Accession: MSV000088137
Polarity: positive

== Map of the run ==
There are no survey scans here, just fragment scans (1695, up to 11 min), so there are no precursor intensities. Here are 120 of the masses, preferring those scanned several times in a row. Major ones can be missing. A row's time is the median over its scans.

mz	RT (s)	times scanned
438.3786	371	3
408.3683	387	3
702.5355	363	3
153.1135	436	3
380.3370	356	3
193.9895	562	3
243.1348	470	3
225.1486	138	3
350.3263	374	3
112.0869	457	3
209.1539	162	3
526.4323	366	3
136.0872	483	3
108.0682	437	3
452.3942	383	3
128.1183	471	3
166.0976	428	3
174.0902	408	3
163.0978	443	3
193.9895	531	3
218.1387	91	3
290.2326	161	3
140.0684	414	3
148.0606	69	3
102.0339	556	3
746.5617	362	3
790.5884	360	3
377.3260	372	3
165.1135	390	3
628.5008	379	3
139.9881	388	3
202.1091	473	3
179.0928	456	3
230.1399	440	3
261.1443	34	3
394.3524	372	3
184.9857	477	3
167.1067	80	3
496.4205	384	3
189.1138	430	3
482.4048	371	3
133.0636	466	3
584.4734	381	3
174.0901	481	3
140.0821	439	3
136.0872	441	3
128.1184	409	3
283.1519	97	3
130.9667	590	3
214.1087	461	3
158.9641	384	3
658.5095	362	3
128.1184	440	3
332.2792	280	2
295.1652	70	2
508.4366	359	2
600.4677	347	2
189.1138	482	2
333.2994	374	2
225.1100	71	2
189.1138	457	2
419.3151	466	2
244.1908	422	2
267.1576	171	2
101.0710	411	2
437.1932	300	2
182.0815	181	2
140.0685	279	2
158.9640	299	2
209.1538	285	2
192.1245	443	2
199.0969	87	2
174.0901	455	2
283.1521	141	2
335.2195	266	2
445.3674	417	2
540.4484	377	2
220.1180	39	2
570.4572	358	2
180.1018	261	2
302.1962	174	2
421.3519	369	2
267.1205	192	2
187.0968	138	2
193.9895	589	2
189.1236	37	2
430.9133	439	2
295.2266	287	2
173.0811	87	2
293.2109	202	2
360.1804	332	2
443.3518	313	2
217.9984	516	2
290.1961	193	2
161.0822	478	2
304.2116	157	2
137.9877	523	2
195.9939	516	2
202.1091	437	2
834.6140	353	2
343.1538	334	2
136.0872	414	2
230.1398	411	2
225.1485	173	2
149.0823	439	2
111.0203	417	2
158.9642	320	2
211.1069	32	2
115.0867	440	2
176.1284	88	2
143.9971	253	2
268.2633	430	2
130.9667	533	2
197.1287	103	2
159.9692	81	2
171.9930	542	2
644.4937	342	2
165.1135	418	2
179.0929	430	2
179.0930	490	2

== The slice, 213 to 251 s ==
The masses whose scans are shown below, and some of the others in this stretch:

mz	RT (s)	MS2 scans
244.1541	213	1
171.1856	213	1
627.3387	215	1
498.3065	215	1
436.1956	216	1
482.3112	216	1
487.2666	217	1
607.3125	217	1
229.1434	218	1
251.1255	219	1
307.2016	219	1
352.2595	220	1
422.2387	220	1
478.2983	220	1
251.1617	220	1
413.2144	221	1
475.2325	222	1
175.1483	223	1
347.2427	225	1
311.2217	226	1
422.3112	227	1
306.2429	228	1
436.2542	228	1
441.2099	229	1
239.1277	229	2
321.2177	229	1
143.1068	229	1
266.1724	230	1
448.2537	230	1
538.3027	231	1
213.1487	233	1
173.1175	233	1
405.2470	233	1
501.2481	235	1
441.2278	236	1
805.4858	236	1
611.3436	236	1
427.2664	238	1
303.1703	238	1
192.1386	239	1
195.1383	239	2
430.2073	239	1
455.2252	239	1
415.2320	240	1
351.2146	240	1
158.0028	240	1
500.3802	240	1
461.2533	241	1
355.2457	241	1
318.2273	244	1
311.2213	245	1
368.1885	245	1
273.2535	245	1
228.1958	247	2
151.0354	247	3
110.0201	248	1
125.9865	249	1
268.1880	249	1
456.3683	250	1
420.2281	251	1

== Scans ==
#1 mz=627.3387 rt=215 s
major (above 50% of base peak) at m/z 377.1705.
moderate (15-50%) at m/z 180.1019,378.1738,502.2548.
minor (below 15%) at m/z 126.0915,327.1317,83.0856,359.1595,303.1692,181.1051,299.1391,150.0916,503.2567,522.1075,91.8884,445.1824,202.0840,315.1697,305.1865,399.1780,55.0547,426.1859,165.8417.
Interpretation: Ion C33H47N4O8+, likely [M+H]+ of C33H46N4O8; structure open.
Peaks: 55.0547: C4H7+ | 83.0856: C6H11+ | 126.0915: C7H12NO+ | 150.0916: C9H12NO+ | 180.1019: C10H14NO2+ | 299.1391: C17H19N2O3+ | 305.1865: C17H25N2O3+ | 315.1697: C18H23N2O3+ | 327.1317: C15H21NO7+• | 359.1595: C19H23N2O5+ | 377.1705: C19H25N2O6+ | 502.2548: C26H36N3O7+ (loss of C7H11NO)

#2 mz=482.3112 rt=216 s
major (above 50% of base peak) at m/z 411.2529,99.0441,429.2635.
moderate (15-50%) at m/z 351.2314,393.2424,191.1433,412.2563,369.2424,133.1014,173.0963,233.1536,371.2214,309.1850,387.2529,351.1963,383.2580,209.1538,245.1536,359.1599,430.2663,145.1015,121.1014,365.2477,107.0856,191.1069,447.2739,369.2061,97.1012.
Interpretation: Ion C26H44NO7+, likely [M+NH4]+ of C26H40O7; structure open.
Peaks: 97.1012: C7H13+ | 99.0441: C5H7O2+ | 107.0856: C8H11+ | 121.1014: C9H13+ | 133.1014: C10H13+ | 145.1015: C11H13+ | 173.0963: C12H13O+ | 191.1069: C12H15O2+ | 191.1433: C13H19O+ | 209.1538: C13H21O2+ | 233.1536: C15H21O2+ | 245.1536: C16H21O2+ | 351.1963: C23H27O3+ | 351.2314: C24H31O2+ | 365.2477: C25H33O2+ | 369.2061: C23H29O4+ | 369.2424: C24H33O3+ | 371.2214: C23H31O4+ | 383.2580: C25H35O3+ | 387.2529: C24H35O4+ | 393.2424: C26H33O3+ | 411.2529: C26H35O4+ | 429.2635: C26H37O5+ (loss of 2 H2O + NH3) | 447.2739: C26H39O6+ (loss of H2O + NH3)

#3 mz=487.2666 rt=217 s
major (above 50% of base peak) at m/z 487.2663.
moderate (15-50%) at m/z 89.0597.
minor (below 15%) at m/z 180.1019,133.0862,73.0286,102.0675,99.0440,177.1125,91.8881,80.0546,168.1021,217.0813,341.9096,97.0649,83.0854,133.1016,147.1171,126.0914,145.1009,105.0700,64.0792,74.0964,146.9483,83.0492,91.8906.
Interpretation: Appears at about the same time as scan 2, and the two masses fit one molecule, C26H40O7, as [M+NH4]+ there and [M+Na]+ here. That would make the ion C26H40NaO7+.
Peaks: 73.0286: C3H5O2+ | 83.0492: C5H7O+ | 83.0854: C6H11+ | 97.0649: C6H9O+ | 99.0440: C5H7O2+ | 105.0700: C8H9+ | 133.1016: C10H13+ | 145.1009: C11H13+ | 147.1171: C11H15+ | 487.2663: C26H40NaO7+ precursor

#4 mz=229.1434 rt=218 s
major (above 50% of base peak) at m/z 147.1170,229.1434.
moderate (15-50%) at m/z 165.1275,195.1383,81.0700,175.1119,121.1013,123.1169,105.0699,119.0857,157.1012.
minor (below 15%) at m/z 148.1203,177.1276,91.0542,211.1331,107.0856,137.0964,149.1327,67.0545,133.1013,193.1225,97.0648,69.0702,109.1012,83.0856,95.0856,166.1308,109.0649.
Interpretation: Level 3: C12H20O4 | [M+H]+ | FA 12:2;O2 or isomer.
Peaks: 67.0545: C5H7+ (loss of C7H14O4) | 69.0702: C5H9+ (loss of C7H12O4) | 81.0700: C6H9+ (loss of C6H12O4) | 83.0856: C6H11+ (loss of C6H10O4) | 91.0542: C7H7+ | 95.0856: C7H11+ (loss of C5H10O4) | 97.0648: C6H9O+ (loss of C6H12O3) | 105.0699: C8H9+ | 107.0856: C8H11+ (loss of C4H10O4) | 109.0649: C7H9O+ (loss of C5H12O3) | 109.1012: C8H13+ (loss of C4H8O4) | 119.0857: C9H11+ | 121.1013: C9H13+ (loss of C3H8O4) | 123.1169: C9H15+ (loss of C3H6O4) | 133.1013: C10H13+ | 147.1170: C11H15+ | 157.1012: C12H13+ | 165.1275: C11H17O+ (loss of CH2O2 + H2O) | 175.1119: C12H15O+ (loss of 3 H2O) | 193.1225: C12H17O2+ (loss of 2 H2O) | 229.1434: C12H21O4+ precursor

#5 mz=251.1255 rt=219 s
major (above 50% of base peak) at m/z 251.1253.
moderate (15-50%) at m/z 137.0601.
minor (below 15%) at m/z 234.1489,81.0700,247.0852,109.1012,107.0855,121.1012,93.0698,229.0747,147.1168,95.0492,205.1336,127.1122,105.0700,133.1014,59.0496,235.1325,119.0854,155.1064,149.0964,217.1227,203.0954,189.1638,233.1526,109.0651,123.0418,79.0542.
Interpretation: Appears at about the same time as scan 4, and the two masses fit one molecule, C12H20O4, as [M+H]+ there and [M+Na]+ here. The ion is then C12H20NaO4+.
Peaks: 59.0496: C3H7O+ (loss of C9H13NaO3) | 79.0542: C6H7+ (loss of C6H13NaO4) | 81.0700: C6H9+ (loss of C6H11NaO4) | 93.0698: C7H9+ (loss of C5H11NaO4) | 95.0492: C6H7O+ (loss of C6H13NaO3) | 105.0700: C8H9+ | 107.0855: C8H11+ (loss of C4H9NaO4) | 109.0651: C7H9O+ (loss of C5H11NaO3) | 109.1012: C8H13+ (loss of C4H7NaO4) | 119.0854: C9H11+ | 121.1012: C9H13+ (loss of C3H7NaO4) | 123.0418: C5H8NaO2+ (loss of C7H12O2) | 127.1122: C8H15O+ (loss of C4H5NaO3) | 133.1014: C10H13+ | 137.0601: C8H9O2+ | 147.1168: C11H15+ | 149.0964: C10H13O+ | 155.1064: C9H15O2+ (loss of C3H5NaO2) | 251.1253: C12H20NaO4+ precursor

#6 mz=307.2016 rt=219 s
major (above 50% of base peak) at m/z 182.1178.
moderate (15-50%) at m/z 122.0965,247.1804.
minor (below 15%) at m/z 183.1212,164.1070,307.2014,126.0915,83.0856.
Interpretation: Ion formula probably C17H27N2O3+.
Peaks: 83.0856: C6H11+ | 122.0965: C8H12N+ (loss of C9H15NO3) | 126.0915: C7H12NO+ (loss of C10H15NO2) | 164.1070: C10H14NO+ (loss of C7H13NO2) | 182.1178: C10H16NO2+ (loss of C7H11NO) | 247.1804: C15H23N2O+ (loss of C2H4O2) | 307.2014: C17H27N2O3+ precursor

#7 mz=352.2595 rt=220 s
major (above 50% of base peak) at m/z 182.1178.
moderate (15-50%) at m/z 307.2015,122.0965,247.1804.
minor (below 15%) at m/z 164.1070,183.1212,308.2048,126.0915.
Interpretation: Ion formula probably C19H34N3O3+.
Peaks: 122.0965: C8H12N+ | 126.0915: C7H12NO+ | 164.1070: C10H14NO+ (loss of C9H20N2O2) | 182.1178: C10H16NO2+ (loss of C9H18N2O) | 247.1804: C15H23N2O+ (loss of C4H11NO2) | 307.2015: C17H27N2O3+ (loss of C2H7N)

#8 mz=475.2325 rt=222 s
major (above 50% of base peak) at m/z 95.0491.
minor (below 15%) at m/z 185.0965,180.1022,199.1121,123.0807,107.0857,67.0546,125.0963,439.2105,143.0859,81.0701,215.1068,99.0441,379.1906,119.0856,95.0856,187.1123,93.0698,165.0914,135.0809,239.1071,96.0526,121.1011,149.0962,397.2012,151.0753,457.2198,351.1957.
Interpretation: Ion C26H35O8+, likely [M+H]+ of C26H34O8; structure open.
Peaks: 67.0546: C5H7+ | 81.0701: C6H9+ | 93.0698: C7H9+ | 95.0491: C6H7O+ | 95.0856: C7H11+ | 99.0441: C5H7O2+ | 107.0857: C8H11+ | 119.0856: C9H11+ | 121.1011: C9H13+ | 123.0807: C8H11O+ | 125.0963: C8H13O+ | 135.0809: C9H11O+ | 143.0859: C11H11+ | 149.0962: C10H13O+ | 151.0753: C9H11O2+ | 165.0914: C10H13O2+ | 185.0965: C13H13O+ | 187.1123: C13H15O+ | 199.1121: C14H15O+ | 215.1068: C14H15O2+ | 239.1071: C16H15O2+ | 351.1957: C23H27O3+ (loss of C3H8O5) | 379.1906: C24H27O4+ | 397.2012: C24H29O5+ (loss of C2H6O3) | 439.2105: C26H31O6+ (loss of 2 H2O)

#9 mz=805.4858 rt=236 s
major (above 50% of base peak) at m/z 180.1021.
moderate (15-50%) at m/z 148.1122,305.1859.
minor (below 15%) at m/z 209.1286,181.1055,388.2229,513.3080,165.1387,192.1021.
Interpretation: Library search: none. Formula: undetermined. Small ions: 165.1387 C10H17N2+, 148.1122 C10H14N+.

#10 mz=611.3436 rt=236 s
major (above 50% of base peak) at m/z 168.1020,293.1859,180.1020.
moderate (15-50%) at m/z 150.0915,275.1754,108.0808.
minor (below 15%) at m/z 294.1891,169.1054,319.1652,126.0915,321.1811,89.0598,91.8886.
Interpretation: Ion formula probably C33H47N4O7+. Likely class: Tetrapyrroles and derivatives.
Peaks: 108.0808: C7H10N+ | 126.0915: C7H12NO+ | 150.0915: C9H12NO+ | 168.1020: C9H14NO2+ | 180.1020: C10H14NO2+ | 275.1754: C16H23N2O2+ | 293.1859: C16H25N2O3+ | 319.1652: C17H23N2O4+ | 321.1811: C17H25N2O4+

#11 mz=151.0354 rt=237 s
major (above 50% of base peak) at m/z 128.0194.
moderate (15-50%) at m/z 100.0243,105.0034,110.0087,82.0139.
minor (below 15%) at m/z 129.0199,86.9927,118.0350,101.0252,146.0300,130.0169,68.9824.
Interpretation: Likely magnesium adduct ion: MgC5H7N2O2+.

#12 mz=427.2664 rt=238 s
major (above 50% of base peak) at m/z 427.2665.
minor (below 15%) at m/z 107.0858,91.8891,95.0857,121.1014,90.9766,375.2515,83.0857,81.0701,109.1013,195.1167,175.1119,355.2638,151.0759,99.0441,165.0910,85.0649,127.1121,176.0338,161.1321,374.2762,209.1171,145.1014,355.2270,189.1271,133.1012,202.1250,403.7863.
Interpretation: Ion formula probably C21H40NaO7+. This ion alone may not settle the call.
Peaks: 81.0701: C6H9+ | 83.0857: C6H11+ | 85.0649: C5H9O+ | 95.0857: C7H11+ | 99.0441: C5H7O2+ | 107.0858: C8H11+ | 109.1013: C8H13+ | 121.1014: C9H13+ | 127.1121: C8H15O+ | 133.1012: C10H13+ | 145.1014: C11H13+ | 151.0759: C9H11O2+ | 161.1321: C12H17+ | 165.0910: C10H13O2+ | 175.1119: C12H15O+ | 189.1271: C13H17O+ | 195.1167: C15H15+ | 209.1171: C12H17O3+ | 427.2665: C21H40NaO7+ precursor

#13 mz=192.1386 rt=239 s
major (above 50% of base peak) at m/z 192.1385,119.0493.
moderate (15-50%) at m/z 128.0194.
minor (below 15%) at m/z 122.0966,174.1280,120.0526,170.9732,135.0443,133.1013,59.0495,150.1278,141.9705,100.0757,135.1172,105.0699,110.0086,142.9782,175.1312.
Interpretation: Ion C12H18NO+, likely [M+H]+ of C12H17NO; structure open.
Peaks: 59.0495: C3H7O+ (loss of C9H11N) | 100.0757: C5H10NO+ (loss of C7H8) | 105.0699: C8H9+ (loss of C4H9NO) | 119.0493: C8H7O+ (loss of C4H11N) | 122.0966: C8H12N+ (loss of C4H6O) | 133.1013: C10H13+ (loss of C2H5NO) | 135.1172: C10H15+ (loss of C2H3NO) | 150.1278: C10H16N+ (loss of C2H2O) | 174.1280: C12H16N+ (loss of H2O) | 192.1385: C12H18NO+ precursor
Possible structures for C12H17NO [M+H]+ (probability): DEET, CCN(CC)C(=O)c1cccc(C)c1 0.36 | N,N-diethyl-4-methylbenzamide, CCN(CC)C(=O)c1ccc(C)cc1 0.07 | none of these 0.57

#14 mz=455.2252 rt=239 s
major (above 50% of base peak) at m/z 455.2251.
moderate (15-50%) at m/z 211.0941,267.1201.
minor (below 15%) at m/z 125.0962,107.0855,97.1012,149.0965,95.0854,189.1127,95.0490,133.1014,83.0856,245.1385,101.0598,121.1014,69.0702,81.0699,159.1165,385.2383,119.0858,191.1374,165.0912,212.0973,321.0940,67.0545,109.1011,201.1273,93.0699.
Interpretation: Ion formula probably C21H36NaO9+.
Peaks: 67.0545: C5H7+ | 69.0702: C5H9+ | 81.0699: C6H9+ | 83.0856: C6H11+ | 93.0699: C7H9+ | 95.0490: C6H7O+ | 95.0854: C7H11+ | 97.1012: C7H13+ | 101.0598: C5H9O2+ | 107.0855: C8H11+ | 109.1011: C8H13+ | 119.0858: C9H11+ | 121.1014: C9H13+ | 125.0962: C8H13O+ | 133.1014: C10H13+ | 149.0965: C10H13O+ | 159.1165: C12H15+ | 165.0912: C10H13O2+ | 189.1127: C9H17O4+ | 201.1273: C14H17O+ | 211.0941: C9H16NaO4+ | 245.1385: C12H21O5+ | 267.1201: C12H20NaO5+ (loss of C9H16O4) | 455.2251: C21H36NaO9+ precursor

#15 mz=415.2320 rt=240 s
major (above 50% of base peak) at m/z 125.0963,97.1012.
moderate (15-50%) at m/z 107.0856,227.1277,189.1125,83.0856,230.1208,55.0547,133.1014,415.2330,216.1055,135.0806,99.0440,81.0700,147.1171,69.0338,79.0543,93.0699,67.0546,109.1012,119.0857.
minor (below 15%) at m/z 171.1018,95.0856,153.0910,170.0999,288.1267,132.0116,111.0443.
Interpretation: Ion formula probably C21H35O8+.
Peaks: 55.0547: C4H7+ | 67.0546: C5H7+ | 69.0338: C4H5O+ | 79.0543: C6H7+ | 81.0700: C6H9+ | 83.0856: C6H11+ | 93.0699: C7H9+ | 95.0856: C7H11+ | 97.1012: C7H13+ | 99.0440: C5H7O2+ | 107.0856: C8H11+ | 109.1012: C8H13+ | 111.0443: C6H7O2+ | 119.0857: C9H11+ | 125.0963: C8H13O+ | 133.1014: C10H13+ | 135.0806: C9H11O+ | 147.1171: C11H15+ | 153.0910: C9H13O2+ | 171.1018: C9H15O3+ | 189.1125: C9H17O4+ | 227.1277: C12H19O4+ (loss of C9H16O4) | 415.2330: C21H35O8+ precursor

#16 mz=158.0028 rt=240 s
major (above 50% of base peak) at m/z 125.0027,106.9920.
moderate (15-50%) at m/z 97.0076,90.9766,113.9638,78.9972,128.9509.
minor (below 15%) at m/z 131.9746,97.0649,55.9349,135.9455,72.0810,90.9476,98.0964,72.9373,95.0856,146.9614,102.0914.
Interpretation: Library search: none. Formula: undetermined.

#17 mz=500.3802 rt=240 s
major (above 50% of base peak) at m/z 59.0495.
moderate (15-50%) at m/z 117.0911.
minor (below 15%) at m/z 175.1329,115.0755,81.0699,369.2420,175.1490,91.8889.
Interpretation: Tentatively PPG (8), CC(O)COC(C)COC(C)COC(C)COC(C)COC(C)COC(C)COC(C)CO (C24H50O9, [M+NH4]+). Likely class: Organooxygen compounds.
Peaks: 59.0495: C3H7O+ | 81.0699: C6H9+ | 115.0755: C6H11O2+ | 117.0911: C6H13O2+ | 175.1329: C9H19O3+ | 175.1490: C13H19+
Possible structures for C24H50O9 [M+NH4]+ (probability): PPG (8), CC(O)COC(C)COC(C)COC(C)COC(C)COC(C)COC(C)COC(C)CO 0.69 | CC(O)COC(C)COC(C)COC(C)COCC(C)OCC(C)OCC(C)OCC(C)O 0.06 | none of these 0.25

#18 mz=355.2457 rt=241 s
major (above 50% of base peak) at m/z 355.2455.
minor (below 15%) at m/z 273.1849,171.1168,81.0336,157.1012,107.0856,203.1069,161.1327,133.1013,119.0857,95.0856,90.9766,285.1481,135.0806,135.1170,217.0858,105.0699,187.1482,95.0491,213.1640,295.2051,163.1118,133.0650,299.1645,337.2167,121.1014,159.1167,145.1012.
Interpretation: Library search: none. Formula: undetermined. Small ions: 171.1168 C13H15+, 161.1327 C12H17+, 159.1167 C12H15+, 157.1012 C12H13+, 145.1012 C11H13+, 135.1170 C10H15+, 135.0806 C9H11O+, 133.1013 C10H13+, 121.1014 C9H13+, 119.0857 C9H11+, 107.0856 C8H11+, 105.0699 C8H9+, 95.0856 C7H11+, 95.0491 C6H7O+, 81.0336 C5H5O+.

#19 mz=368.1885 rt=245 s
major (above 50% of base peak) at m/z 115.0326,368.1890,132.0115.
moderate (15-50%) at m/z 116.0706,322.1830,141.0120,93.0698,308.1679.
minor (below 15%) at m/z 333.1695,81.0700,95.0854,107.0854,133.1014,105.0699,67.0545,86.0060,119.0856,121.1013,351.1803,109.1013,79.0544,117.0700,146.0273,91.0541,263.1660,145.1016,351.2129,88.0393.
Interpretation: Ion C19H30NO4S+, likely [M+H]+ of C19H29NO4S; structure open. A better scan would help confirm this.
Peaks: 67.0545: C5H7+ | 79.0544: C6H7+ | 81.0700: C6H9+ | 86.0060: C3H4NS+ | 88.0393: C3H6NO2+ | 91.0541: C7H7+ | 93.0698: C7H9+ | 95.0854: C7H11+ | 105.0699: C8H9+ | 107.0854: C8H11+ | 109.1013: C8H13+ | 116.0706: C5H10NO2+ | 117.0700: C9H9+ | 119.0856: C9H11+ | 121.1013: C9H13+ | 132.0115: C4H6NO2S+ | 133.1014: C10H13+ | 145.1016: C11H13+ | 146.0273: C5H8NO2S+ | 308.1679: C17H26NO2S+ (loss of C2H4O2) | 322.1830: C18H28NO2S+ (loss of CH2O2) | 368.1890: C19H30NO4S+ precursor

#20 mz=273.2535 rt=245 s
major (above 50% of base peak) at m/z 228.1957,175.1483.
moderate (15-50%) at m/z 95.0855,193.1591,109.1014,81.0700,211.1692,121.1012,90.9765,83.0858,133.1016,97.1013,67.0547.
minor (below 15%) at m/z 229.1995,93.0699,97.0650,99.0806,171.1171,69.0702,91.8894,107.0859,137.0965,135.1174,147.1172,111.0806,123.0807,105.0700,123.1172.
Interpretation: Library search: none. Ranked ion formulas (unconfirmed): C15H33N2O2+, score 0.17. Precursor loses C2H7N to 228.1957. Small ions: 99.0806 C6H11O+, 97.1013 C7H13+, 95.0855 C7H11+, 83.0858 C6H11+, 81.0700 C6H9+, 69.0702 C5H9+, 67.0547 C5H7+.

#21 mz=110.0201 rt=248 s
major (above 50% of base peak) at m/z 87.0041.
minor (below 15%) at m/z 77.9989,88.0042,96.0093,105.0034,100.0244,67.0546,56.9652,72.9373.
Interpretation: Likely inorganic or metal-containing ion. A better scan would help confirm this.

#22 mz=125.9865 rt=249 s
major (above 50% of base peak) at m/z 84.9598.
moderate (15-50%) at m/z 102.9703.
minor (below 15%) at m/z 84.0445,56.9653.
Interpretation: Likely calcium adduct ion: CaC3H4NO2+.

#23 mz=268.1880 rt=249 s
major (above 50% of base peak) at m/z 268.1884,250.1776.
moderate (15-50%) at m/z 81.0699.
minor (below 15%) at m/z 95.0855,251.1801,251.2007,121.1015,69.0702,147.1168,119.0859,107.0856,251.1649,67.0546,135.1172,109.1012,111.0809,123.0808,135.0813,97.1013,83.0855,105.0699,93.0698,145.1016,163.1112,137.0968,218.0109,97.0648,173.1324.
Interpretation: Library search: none. Ranked ion formulas (unconfirmed): C13H27NNaO3+, score 0.33. Precursor loses H2O to 250.1776. Small ions: 97.1013 C7H13+, 83.0855 C6H11+, 69.0702 C5H9+, 67.0546 C5H7+.

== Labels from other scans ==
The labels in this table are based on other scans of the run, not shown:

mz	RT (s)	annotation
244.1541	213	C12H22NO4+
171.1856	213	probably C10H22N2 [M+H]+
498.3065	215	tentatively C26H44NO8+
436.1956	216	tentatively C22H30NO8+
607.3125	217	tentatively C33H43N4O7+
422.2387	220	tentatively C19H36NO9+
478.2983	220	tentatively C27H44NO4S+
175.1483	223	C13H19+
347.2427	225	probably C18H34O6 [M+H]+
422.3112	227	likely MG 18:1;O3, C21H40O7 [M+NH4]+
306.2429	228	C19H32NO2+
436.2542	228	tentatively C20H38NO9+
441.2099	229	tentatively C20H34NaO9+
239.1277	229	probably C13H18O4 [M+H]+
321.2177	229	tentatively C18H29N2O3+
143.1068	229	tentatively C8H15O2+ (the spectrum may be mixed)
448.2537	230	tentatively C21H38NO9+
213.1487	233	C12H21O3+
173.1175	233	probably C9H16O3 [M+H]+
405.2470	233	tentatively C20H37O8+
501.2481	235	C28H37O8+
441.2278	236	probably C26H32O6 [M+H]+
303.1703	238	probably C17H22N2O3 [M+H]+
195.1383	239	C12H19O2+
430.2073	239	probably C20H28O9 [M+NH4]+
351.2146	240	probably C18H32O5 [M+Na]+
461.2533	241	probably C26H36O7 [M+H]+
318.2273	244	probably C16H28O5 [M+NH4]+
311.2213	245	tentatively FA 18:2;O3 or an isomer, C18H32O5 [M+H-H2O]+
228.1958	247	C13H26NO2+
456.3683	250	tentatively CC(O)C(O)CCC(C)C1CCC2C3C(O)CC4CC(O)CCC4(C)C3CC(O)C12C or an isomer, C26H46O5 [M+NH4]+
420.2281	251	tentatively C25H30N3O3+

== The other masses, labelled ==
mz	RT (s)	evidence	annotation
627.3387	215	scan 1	probably C33H46N4O8 [M+H]+
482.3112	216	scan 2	probably C26H40O7 [M+NH4]+
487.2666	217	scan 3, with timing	probably [M+Na]+ of the molecule that gives 482.3112 (C26H40O7)
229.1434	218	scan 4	tentatively FA 12:2;O2 or an isomer, C12H20O4 [M+H]+
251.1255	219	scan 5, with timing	probably [M+Na]+ of the molecule that gives 229.1434 (tentatively FA 12:2;O2 or an isomer)
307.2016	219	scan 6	tentatively C17H27N2O3+
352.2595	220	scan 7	tentatively C19H34N3O3+
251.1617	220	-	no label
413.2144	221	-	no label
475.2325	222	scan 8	probably C26H34O8 [M+H]+
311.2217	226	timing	probably [M+H-2H2O]+ of the molecule that gives 347.2427 (C18H34O6)
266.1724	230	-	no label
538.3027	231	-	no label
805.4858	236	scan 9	no label
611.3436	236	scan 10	tentatively C33H47N4O7+
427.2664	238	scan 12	tentatively C21H40NaO7+
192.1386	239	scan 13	probably C12H17NO [M+H]+
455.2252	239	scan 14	tentatively C21H36NaO9+
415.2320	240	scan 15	tentatively C21H35O8+
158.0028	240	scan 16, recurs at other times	no label (perhaps background, or a peak's tail)
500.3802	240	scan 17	tentatively PPG (8), C24H50O9 [M+NH4]+, usually a lab contaminant
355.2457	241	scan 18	no label
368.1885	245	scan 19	probably C19H29NO4S [M+H]+
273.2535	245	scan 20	no label
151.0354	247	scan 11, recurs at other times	probably a magnesium adduct ion (perhaps background, or a peak's tail)
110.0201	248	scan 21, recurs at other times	probably an inorganic or metal-containing ion (perhaps background, or a peak's tail)
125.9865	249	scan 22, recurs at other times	probably a calcium adduct ion (perhaps background, or a peak's tail)
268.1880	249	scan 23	no label

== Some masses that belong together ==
- At 216 s, 2 masses probably come from one molecule, C26H40O7: 482.3112 [M+NH4]+ and 487.2666 [M+Na]+.
- At 218 s, 2 masses probably come from one molecule, tentatively FA 12:2;O2 or an isomer (C12H20O4): 229.1434 [M+H]+ and 251.1255 [M+Na]+.
- At 225 s, 2 masses probably come from one molecule, C18H34O6: 347.2427 [M+H]+ and 311.2217 [M+H-2H2O]+.